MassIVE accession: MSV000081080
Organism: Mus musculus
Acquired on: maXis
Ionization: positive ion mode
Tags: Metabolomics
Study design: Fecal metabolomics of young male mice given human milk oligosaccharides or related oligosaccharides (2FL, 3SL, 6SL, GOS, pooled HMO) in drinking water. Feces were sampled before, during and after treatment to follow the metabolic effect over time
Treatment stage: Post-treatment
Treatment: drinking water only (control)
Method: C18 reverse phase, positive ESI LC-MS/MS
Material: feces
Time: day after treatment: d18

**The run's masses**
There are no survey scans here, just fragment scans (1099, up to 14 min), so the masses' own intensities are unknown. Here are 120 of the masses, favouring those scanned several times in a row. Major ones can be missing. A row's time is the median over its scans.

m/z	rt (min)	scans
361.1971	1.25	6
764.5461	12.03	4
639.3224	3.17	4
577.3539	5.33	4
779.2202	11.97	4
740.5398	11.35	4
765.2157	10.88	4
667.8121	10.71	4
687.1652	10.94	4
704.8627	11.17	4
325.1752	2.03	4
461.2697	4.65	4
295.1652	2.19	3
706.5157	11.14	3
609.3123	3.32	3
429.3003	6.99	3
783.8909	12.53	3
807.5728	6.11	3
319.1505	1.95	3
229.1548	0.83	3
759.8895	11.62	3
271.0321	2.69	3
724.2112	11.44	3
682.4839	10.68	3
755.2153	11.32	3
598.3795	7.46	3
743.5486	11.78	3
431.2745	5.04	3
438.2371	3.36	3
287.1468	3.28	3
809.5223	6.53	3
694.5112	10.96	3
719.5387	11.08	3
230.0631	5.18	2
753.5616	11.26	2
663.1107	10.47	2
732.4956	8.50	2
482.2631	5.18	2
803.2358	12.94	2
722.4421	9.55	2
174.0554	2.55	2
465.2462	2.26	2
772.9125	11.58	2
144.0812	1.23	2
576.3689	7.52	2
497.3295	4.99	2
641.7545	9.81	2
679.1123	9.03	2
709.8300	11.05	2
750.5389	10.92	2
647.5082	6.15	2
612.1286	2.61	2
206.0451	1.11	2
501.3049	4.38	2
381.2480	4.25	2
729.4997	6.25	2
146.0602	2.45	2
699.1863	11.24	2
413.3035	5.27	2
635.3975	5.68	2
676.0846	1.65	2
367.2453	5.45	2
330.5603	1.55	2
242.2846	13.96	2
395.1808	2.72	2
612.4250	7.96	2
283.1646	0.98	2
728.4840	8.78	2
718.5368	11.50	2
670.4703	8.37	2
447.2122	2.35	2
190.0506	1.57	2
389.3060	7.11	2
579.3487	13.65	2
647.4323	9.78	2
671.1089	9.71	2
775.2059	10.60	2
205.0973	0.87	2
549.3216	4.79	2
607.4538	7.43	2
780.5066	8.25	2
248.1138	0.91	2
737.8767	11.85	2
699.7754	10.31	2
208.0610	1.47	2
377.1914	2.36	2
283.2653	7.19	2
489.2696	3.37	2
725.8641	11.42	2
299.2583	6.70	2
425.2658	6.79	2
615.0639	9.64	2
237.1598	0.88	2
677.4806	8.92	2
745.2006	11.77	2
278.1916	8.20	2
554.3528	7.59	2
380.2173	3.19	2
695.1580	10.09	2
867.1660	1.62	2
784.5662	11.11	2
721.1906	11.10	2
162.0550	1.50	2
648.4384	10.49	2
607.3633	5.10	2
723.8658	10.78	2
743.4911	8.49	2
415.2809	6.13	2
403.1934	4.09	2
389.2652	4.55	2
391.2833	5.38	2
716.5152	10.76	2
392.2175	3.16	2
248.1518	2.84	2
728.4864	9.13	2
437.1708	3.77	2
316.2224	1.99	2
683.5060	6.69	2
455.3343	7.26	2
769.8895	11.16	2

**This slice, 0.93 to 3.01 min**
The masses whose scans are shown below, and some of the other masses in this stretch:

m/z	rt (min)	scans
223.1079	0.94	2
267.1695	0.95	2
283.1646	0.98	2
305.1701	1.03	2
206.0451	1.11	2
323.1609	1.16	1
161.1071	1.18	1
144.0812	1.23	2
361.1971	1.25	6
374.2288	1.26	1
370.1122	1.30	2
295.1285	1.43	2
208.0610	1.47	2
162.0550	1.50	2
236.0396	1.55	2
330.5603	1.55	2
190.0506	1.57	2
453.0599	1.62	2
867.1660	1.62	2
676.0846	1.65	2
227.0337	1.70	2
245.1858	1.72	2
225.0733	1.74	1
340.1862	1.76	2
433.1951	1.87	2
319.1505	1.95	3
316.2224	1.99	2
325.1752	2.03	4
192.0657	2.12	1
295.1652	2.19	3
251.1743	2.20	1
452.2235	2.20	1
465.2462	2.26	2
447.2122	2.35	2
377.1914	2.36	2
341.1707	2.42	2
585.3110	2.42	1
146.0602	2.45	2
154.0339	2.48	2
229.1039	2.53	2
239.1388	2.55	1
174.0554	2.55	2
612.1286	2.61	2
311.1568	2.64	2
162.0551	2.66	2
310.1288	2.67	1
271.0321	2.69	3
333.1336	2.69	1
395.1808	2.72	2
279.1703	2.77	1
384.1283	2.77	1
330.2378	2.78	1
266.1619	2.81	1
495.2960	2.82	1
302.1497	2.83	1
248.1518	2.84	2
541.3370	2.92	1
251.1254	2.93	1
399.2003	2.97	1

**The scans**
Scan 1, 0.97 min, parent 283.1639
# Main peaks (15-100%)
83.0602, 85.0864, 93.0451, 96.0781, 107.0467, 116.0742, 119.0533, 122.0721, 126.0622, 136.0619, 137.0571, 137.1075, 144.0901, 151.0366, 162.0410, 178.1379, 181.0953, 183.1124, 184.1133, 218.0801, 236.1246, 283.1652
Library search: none. No confident formula. Small ions: 137.1075 C8H13N2+, 83.0602 C4H7N2+.

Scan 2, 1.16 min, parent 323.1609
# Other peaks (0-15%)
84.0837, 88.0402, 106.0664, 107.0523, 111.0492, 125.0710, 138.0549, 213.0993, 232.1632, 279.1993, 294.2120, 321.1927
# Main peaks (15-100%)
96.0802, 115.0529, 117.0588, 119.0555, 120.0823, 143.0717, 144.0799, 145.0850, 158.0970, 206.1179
Tentative composition C16H23N2O5+. This scan alone may not settle the call.
Peak assignments: 206.1179 = C12H16NO2+; 158.0970 = C11H12N+; 144.0799 = C10H10N+; 138.0549 = C7H8NO2+; 125.0710 = C6H9N2O+; 115.0529 = C9H7+; 96.0802 = C6H10N+; 88.0402 = C3H6NO2+

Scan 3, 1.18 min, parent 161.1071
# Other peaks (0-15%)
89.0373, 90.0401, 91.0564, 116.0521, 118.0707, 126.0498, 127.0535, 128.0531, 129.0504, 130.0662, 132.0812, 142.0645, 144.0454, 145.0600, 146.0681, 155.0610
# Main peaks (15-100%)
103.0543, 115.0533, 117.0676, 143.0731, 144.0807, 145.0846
[M+H]+ of C10H12N2, probably Tryptamine, NCCc1c[nH]c2ccccc12. Class: Indoles and derivatives.
Peak assignments: 144.0807 = C10H10N+ (loss of NH3); 132.0812 = C9H10N+ (loss of CH3N); 115.0533 = C9H7+ (loss of CH6N2); 103.0543 = C8H7+ (loss of C2H6N2); 89.0373 = C7H5+ (loss of C3H8N2)
Ranked candidates for C10H12N2 [M+H]+: Tryptamine, NCCc1c[nH]c2ccccc12: 0.80; none of these: 0.20

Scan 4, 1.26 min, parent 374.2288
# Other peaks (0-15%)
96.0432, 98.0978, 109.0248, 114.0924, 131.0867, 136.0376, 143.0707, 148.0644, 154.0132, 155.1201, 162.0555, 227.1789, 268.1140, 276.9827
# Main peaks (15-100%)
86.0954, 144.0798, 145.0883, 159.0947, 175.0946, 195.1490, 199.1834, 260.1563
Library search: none. No confident formula. Small ions: 154.0132 C6H4NO4+, 86.0954 C5H12N+.

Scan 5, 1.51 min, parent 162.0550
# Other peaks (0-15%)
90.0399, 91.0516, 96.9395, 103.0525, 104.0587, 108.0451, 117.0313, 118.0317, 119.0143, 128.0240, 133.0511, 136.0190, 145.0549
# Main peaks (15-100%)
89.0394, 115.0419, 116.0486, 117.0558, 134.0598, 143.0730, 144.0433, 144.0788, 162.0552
Ion C9H8NO2+, likely [M+H]+ of C9H7NO2; structure open. This scan alone may not settle the call.
Peak assignments: 162.0552 = C9H8NO2+ precursor; 144.0433 = C9H6NO+ (loss of H2O); 134.0598 = C8H8NO+ (loss of CO); 116.0486 = C8H6N+ (loss of CH2O2); 108.0451 = C6H6NO+ (loss of C3H2O); 89.0394 = C7H5+ (loss of C2H3NO2)

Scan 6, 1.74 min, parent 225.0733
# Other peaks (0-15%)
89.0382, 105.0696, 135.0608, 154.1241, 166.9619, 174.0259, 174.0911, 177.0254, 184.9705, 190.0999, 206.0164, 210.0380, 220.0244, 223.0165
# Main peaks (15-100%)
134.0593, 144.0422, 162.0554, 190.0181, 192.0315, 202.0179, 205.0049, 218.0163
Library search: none. No confident formula. Small ions: 89.0382 C7H5+.

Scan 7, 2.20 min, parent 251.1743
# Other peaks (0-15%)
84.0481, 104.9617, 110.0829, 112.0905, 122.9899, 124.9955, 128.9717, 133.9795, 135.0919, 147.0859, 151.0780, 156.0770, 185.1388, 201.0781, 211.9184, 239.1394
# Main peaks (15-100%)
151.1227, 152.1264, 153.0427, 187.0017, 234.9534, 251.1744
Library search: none. No confident formula. Small ions: 151.1227 C9H15N2+.

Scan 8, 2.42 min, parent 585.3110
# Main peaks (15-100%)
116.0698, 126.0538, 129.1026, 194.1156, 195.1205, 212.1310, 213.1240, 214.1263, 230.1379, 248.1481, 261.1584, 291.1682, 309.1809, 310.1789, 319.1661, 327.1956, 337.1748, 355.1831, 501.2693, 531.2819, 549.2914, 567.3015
Ion C27H45N4O10+, likely [M+H]+ of C27H44N4O10; structure open.
Peak assignments: 567.3015 = C27H43N4O9+ (loss of H2O); 549.2914 = C27H41N4O8+ (loss of 2 H2O); 531.2819 = C27H39N4O7+ (loss of 3 H2O); 337.1748 = C17H25N2O5+; 327.1956 = C21H27O3+; 310.1789 = C20H24NO2+; 309.1809 = C16H25N2O4+; 291.1682 = C16H23N2O3+; 261.1584 = C15H21N2O2+; 248.1481 = C11H22NO5+; 230.1379 = C11H20NO4+; 213.1240 = C10H17N2O3+; 129.1026 = C6H13N2O+; 126.0538 = C6H8NO2+; 116.0698 = C5H10NO2+
Ranked candidates for C27H44N4O10 [M+H]+: CC(C)CC(NCC(=O)C(O)C(O)C(O)CO)C(=O)N1CCCC1C(=O)N1CCCC1C(=O)N1CCCC1C(=O)O (in silico): 0.15; CCC(C)C(NCC(=O)C(O)C(O)C(O)CO)C(=O)N1CCCC1C(=O)N1CCCC1C(=O)N1CCCC1C(=O)O (in silico): 0.05; none of these: 0.80

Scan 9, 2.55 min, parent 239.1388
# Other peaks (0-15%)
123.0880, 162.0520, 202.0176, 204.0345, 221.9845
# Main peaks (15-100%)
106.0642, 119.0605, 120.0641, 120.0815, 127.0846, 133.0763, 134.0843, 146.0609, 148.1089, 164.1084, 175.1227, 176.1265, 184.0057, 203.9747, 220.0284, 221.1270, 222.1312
Ion C12H19N2O3+, likely [M+H]+ of C12H18N2O3; structure open.
Peak assignments: 221.1270 = C12H17N2O2+ (loss of H2O); 175.1227 = C11H15N2+ (loss of CH2O2 + H2O); 146.0609 = C9H8NO+; 133.0763 = C8H9N2+; 120.0815 = C8H10N+; 119.0605 = C7H7N2+; 106.0642 = C7H8N+

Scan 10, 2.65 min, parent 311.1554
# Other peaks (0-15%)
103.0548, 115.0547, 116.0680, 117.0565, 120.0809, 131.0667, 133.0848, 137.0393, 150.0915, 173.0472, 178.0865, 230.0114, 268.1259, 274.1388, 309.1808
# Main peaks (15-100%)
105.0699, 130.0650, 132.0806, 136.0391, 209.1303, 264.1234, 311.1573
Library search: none. No confident formula. Small ions: 132.0806 C9H10N+, 130.0650 C9H8N+, 120.0809 C8H10N+, 115.0547 C9H7+, 105.0699 C8H9+, 103.0548 C8H7+.

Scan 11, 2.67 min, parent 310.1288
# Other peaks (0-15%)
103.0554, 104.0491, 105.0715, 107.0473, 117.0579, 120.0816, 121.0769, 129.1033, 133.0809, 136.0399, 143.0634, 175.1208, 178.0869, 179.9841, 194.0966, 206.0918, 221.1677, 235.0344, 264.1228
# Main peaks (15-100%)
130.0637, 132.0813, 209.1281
Ion C15H20NO6+, likely [M+H]+ of C15H19NO6; structure open. Class: Carboxylic acids and derivatives. This scan alone may not settle the call.
Peak assignments: 264.1228 = C14H18NO4+ (loss of CH2O2); 194.0966 = C14H12N+; 178.0869 = C10H12NO2+; 136.0399 = C7H6NO2+; 132.0813 = C9H10N+; 130.0637 = C9H8N+; 120.0816 = C8H10N+; 104.0491 = C7H6N+

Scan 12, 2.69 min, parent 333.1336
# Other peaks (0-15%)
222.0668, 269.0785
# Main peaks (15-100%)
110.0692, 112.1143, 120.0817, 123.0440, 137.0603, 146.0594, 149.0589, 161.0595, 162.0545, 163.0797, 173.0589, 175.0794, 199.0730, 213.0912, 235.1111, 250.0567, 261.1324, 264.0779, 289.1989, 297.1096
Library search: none. No confident formula. Small ions: 120.0817 C8H10N+.

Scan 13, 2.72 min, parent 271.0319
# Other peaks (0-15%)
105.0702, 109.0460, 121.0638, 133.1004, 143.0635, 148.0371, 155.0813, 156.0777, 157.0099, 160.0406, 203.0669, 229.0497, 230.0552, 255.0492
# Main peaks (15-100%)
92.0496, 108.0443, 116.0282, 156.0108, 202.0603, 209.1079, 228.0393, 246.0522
[M+H]+ of C9H10N4O2S2, probably sulfamethizole, Cc1nnc(NS(=O)(=O)c2ccc(N)cc2)s1.
Peak assignments: 156.0108 = C6H6NO2S+ (*S(=O)(=O)c1ccc(N)cc1); 143.0635 = C6H11N2S+; 116.0282 = C3H6N3S+; 108.0443 = C6H6NO+; 92.0496 = C6H6N+ (*c1ccc(N)cc1)
Ranked candidates for C9H10N4O2S2 [M+H]+: sulfamethizole, Cc1nnc(NS(=O)(=O)c2ccc(N)cc2)s1: 0.90; none of these: 0.10

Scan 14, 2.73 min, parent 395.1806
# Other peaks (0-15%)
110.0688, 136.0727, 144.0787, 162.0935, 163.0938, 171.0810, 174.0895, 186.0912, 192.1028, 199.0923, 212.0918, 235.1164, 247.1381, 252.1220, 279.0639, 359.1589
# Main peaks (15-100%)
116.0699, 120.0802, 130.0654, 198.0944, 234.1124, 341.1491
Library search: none. No confident formula. Mass differences fit 2 H2O to 359.1589, 3 H2O to 341.1491, C8H13NO5 to 192.1028. Small ions: 130.0654 C9H8N+, 120.0802 C8H10N+, 116.0699 C5H10NO2+.

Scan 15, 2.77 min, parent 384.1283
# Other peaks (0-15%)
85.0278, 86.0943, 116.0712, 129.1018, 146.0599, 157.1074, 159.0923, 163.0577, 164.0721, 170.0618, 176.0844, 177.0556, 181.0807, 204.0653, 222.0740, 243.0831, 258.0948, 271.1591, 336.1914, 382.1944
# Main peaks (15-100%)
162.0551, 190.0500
Tentative composition C17H22NO9+.
Peak assignments: 258.0948 = C11H16NO6+; 222.0740 = C11H12NO4+; 204.0653 = C11H10NO3+; 190.0500 = C10H8NO3+; 162.0551 = C9H8NO2+; 146.0599 = C9H8NO+; 116.0712 = C5H10NO2+; 85.0278 = C4H5O2+

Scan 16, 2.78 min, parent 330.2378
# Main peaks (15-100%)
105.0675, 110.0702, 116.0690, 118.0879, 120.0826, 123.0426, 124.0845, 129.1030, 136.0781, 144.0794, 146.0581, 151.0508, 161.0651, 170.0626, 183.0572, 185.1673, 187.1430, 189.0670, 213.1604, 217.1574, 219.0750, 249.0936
Composition C16H32N3O4+; not identified further. This scan alone may not settle the call. Much of the strong signal is not assigned to this ion.

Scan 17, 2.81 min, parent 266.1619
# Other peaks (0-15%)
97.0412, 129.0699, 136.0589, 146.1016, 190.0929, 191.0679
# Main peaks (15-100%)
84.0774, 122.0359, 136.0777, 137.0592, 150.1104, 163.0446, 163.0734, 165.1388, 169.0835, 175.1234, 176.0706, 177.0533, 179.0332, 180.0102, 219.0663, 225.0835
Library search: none. No confident formula. Small ions: 165.1388 C10H17N2+, 129.0699 C10H9+.

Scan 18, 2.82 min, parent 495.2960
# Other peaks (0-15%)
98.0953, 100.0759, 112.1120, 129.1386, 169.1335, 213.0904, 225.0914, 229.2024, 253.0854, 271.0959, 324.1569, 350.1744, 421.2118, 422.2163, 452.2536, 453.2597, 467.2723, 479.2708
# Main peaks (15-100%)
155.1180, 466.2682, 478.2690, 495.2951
Ion C28H39N4O4+, likely [M+H]+ of C28H38N4O4; structure open. Class: Macrolactams.
Peak assignments: 495.2951 = C28H39N4O4+ precursor; 478.2690 = C28H36N3O4+ (loss of NH3); 466.2682 = C27H36N3O4+ (loss of CH3N); 452.2536 = C26H34N3O4+ (loss of C2H5N); 421.2118 = C25H29N2O4+ (loss of C3H10N2); 350.1744 = C22H24NO3+; 324.1569 = C20H22NO3+; 253.0854 = C16H13O3+; 229.2024 = C11H25N4O+; 225.0914 = C15H13O2+; 213.0904 = C14H13O2+; 169.1335 = C9H17N2O+; 155.1180 = C8H15N2O+; 129.1386 = C7H17N2+; 112.1120 = C7H14N+; 100.0759 = C5H10NO+; 98.0953 = C6H12N+
Ranked candidates for C28H38N4O4 [M+H]+: O=C1CC2NCCCNCCCCN(CCCN1)C(=O)CCc1ccc(O)c(c1)Oc1ccc2cc1 (in silico): 0.17; none of these: 0.83

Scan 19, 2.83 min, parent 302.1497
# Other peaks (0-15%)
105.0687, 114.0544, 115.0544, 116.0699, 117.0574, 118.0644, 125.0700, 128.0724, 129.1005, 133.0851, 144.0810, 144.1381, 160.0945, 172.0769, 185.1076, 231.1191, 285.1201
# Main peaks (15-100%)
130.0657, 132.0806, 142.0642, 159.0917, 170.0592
Likely trp-pro, NC(Cc1c[nH]c2ccccc12)C(=O)N1CCCC1C(=O)O or a close isomer (C16H19N3O3, [M+H]+). Class: Carboxylic acids and derivatives.
Peak assignments: 170.0592 = C11H8NO+; 159.0917 = C10H11N2+; 144.0810 = C10H10N+; 142.0642 = C10H8N+; 132.0806 = C9H10N+; 130.0657 = C9H8N+; 125.0700 = C6H9N2O+; 118.0644 = C8H8N+; 116.0699 = C5H10NO2+; 114.0544 = C5H8NO2+

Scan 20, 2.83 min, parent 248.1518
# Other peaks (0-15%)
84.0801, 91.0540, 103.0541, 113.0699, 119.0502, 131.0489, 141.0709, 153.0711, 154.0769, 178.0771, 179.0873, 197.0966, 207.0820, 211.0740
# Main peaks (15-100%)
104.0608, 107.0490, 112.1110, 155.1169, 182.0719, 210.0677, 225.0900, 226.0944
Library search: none. No confident formula. Small ions: 112.1110 C7H14N+, 84.0801 C5H10N+.

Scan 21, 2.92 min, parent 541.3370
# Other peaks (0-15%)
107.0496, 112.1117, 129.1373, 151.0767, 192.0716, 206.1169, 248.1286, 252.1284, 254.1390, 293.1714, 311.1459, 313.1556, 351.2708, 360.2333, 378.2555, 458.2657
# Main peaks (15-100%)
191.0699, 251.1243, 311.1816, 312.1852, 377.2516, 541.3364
Ion C30H45N4O5+, likely [M+H]+ of C30H44N4O5; structure open.
Peak assignments: 541.3364 = C30H45N4O5+ precursor; 377.2516 = C20H33N4O3+; 360.2333 = C25H30NO+; 313.1556 = C18H21N2O3+; 254.1390 = C13H20NO4+; 248.1286 = C14H18NO3+; 206.1169 = C12H16NO2+; 191.0699 = C11H11O3+; 129.1373 = C7H17N2+; 112.1117 = C7H14N+; 107.0496 = C7H7O+

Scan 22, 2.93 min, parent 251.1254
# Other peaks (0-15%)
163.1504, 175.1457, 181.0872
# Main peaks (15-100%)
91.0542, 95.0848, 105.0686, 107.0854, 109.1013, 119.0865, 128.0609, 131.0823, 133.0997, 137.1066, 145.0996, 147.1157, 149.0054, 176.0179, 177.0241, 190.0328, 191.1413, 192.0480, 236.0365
Tentative composition C12H20NaO4+. Much of the strong signal is not assigned to this ion.

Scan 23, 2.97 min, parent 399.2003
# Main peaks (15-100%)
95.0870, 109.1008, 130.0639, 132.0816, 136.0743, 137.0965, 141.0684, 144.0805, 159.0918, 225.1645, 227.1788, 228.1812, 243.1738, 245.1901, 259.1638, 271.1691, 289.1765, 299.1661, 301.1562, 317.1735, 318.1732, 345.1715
Tentative composition C20H31O8+.

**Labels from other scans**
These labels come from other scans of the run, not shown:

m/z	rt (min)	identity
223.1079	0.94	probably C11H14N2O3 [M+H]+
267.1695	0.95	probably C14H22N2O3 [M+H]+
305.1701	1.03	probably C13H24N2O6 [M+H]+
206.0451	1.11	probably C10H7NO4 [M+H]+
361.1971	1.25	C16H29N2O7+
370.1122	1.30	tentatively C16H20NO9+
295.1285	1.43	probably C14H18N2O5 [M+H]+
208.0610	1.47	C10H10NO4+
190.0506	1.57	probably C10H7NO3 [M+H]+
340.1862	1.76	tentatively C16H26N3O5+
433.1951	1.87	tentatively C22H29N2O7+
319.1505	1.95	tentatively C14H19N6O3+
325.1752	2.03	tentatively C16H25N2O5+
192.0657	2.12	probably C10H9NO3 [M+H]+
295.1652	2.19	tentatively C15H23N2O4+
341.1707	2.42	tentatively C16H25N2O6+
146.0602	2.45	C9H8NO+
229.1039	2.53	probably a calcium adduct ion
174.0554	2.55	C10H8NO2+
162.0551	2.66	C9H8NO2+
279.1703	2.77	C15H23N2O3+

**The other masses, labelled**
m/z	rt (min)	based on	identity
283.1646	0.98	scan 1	unlabelled
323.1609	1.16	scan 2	tentatively C16H23N2O5+
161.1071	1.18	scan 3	likely Tryptamine, C10H12N2 [M+H]+
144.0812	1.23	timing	probably [M+H-NH3]+ of the molecule that gives 161.1071 (likely Tryptamine)
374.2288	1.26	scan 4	unlabelled
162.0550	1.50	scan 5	probably C9H7NO2 [M+H]+
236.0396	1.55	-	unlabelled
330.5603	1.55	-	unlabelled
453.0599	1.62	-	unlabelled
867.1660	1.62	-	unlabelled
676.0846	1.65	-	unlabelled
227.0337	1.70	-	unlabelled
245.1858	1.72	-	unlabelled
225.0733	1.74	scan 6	unlabelled
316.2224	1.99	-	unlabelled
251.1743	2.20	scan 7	unlabelled
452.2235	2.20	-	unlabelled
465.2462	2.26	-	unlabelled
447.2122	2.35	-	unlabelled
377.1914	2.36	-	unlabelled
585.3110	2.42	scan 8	probably C27H44N4O10 [M+H]+
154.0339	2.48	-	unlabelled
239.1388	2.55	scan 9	probably C12H18N2O3 [M+H]+
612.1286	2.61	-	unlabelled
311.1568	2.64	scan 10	unlabelled
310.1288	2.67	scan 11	probably C15H19NO6 [M+H]+
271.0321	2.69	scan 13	likely sulfamethizole, C9H10N4O2S2 [M+H]+, often an added standard
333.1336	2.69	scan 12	unlabelled
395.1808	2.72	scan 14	unlabelled
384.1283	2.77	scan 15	tentatively C17H22NO9+
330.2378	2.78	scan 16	probably C16H32N3O4+ (the spectrum may be mixed)
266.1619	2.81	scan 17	unlabelled
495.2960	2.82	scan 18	probably C28H38N4O4 [M+H]+
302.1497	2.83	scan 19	likely trp-pro or an isomer, C16H19N3O3 [M+H]+
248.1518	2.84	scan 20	unlabelled
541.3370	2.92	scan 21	probably C30H44N4O5 [M+H]+
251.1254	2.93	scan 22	tentatively C12H20NaO4+ (the spectrum may be mixed)
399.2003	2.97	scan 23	tentatively C20H31O8+

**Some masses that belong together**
- At 1.18 min, 2 masses probably come from one molecule, likely Tryptamine (C10H12N2): 161.1071 [M+H]+ and 144.0812 [M+H-NH3]+.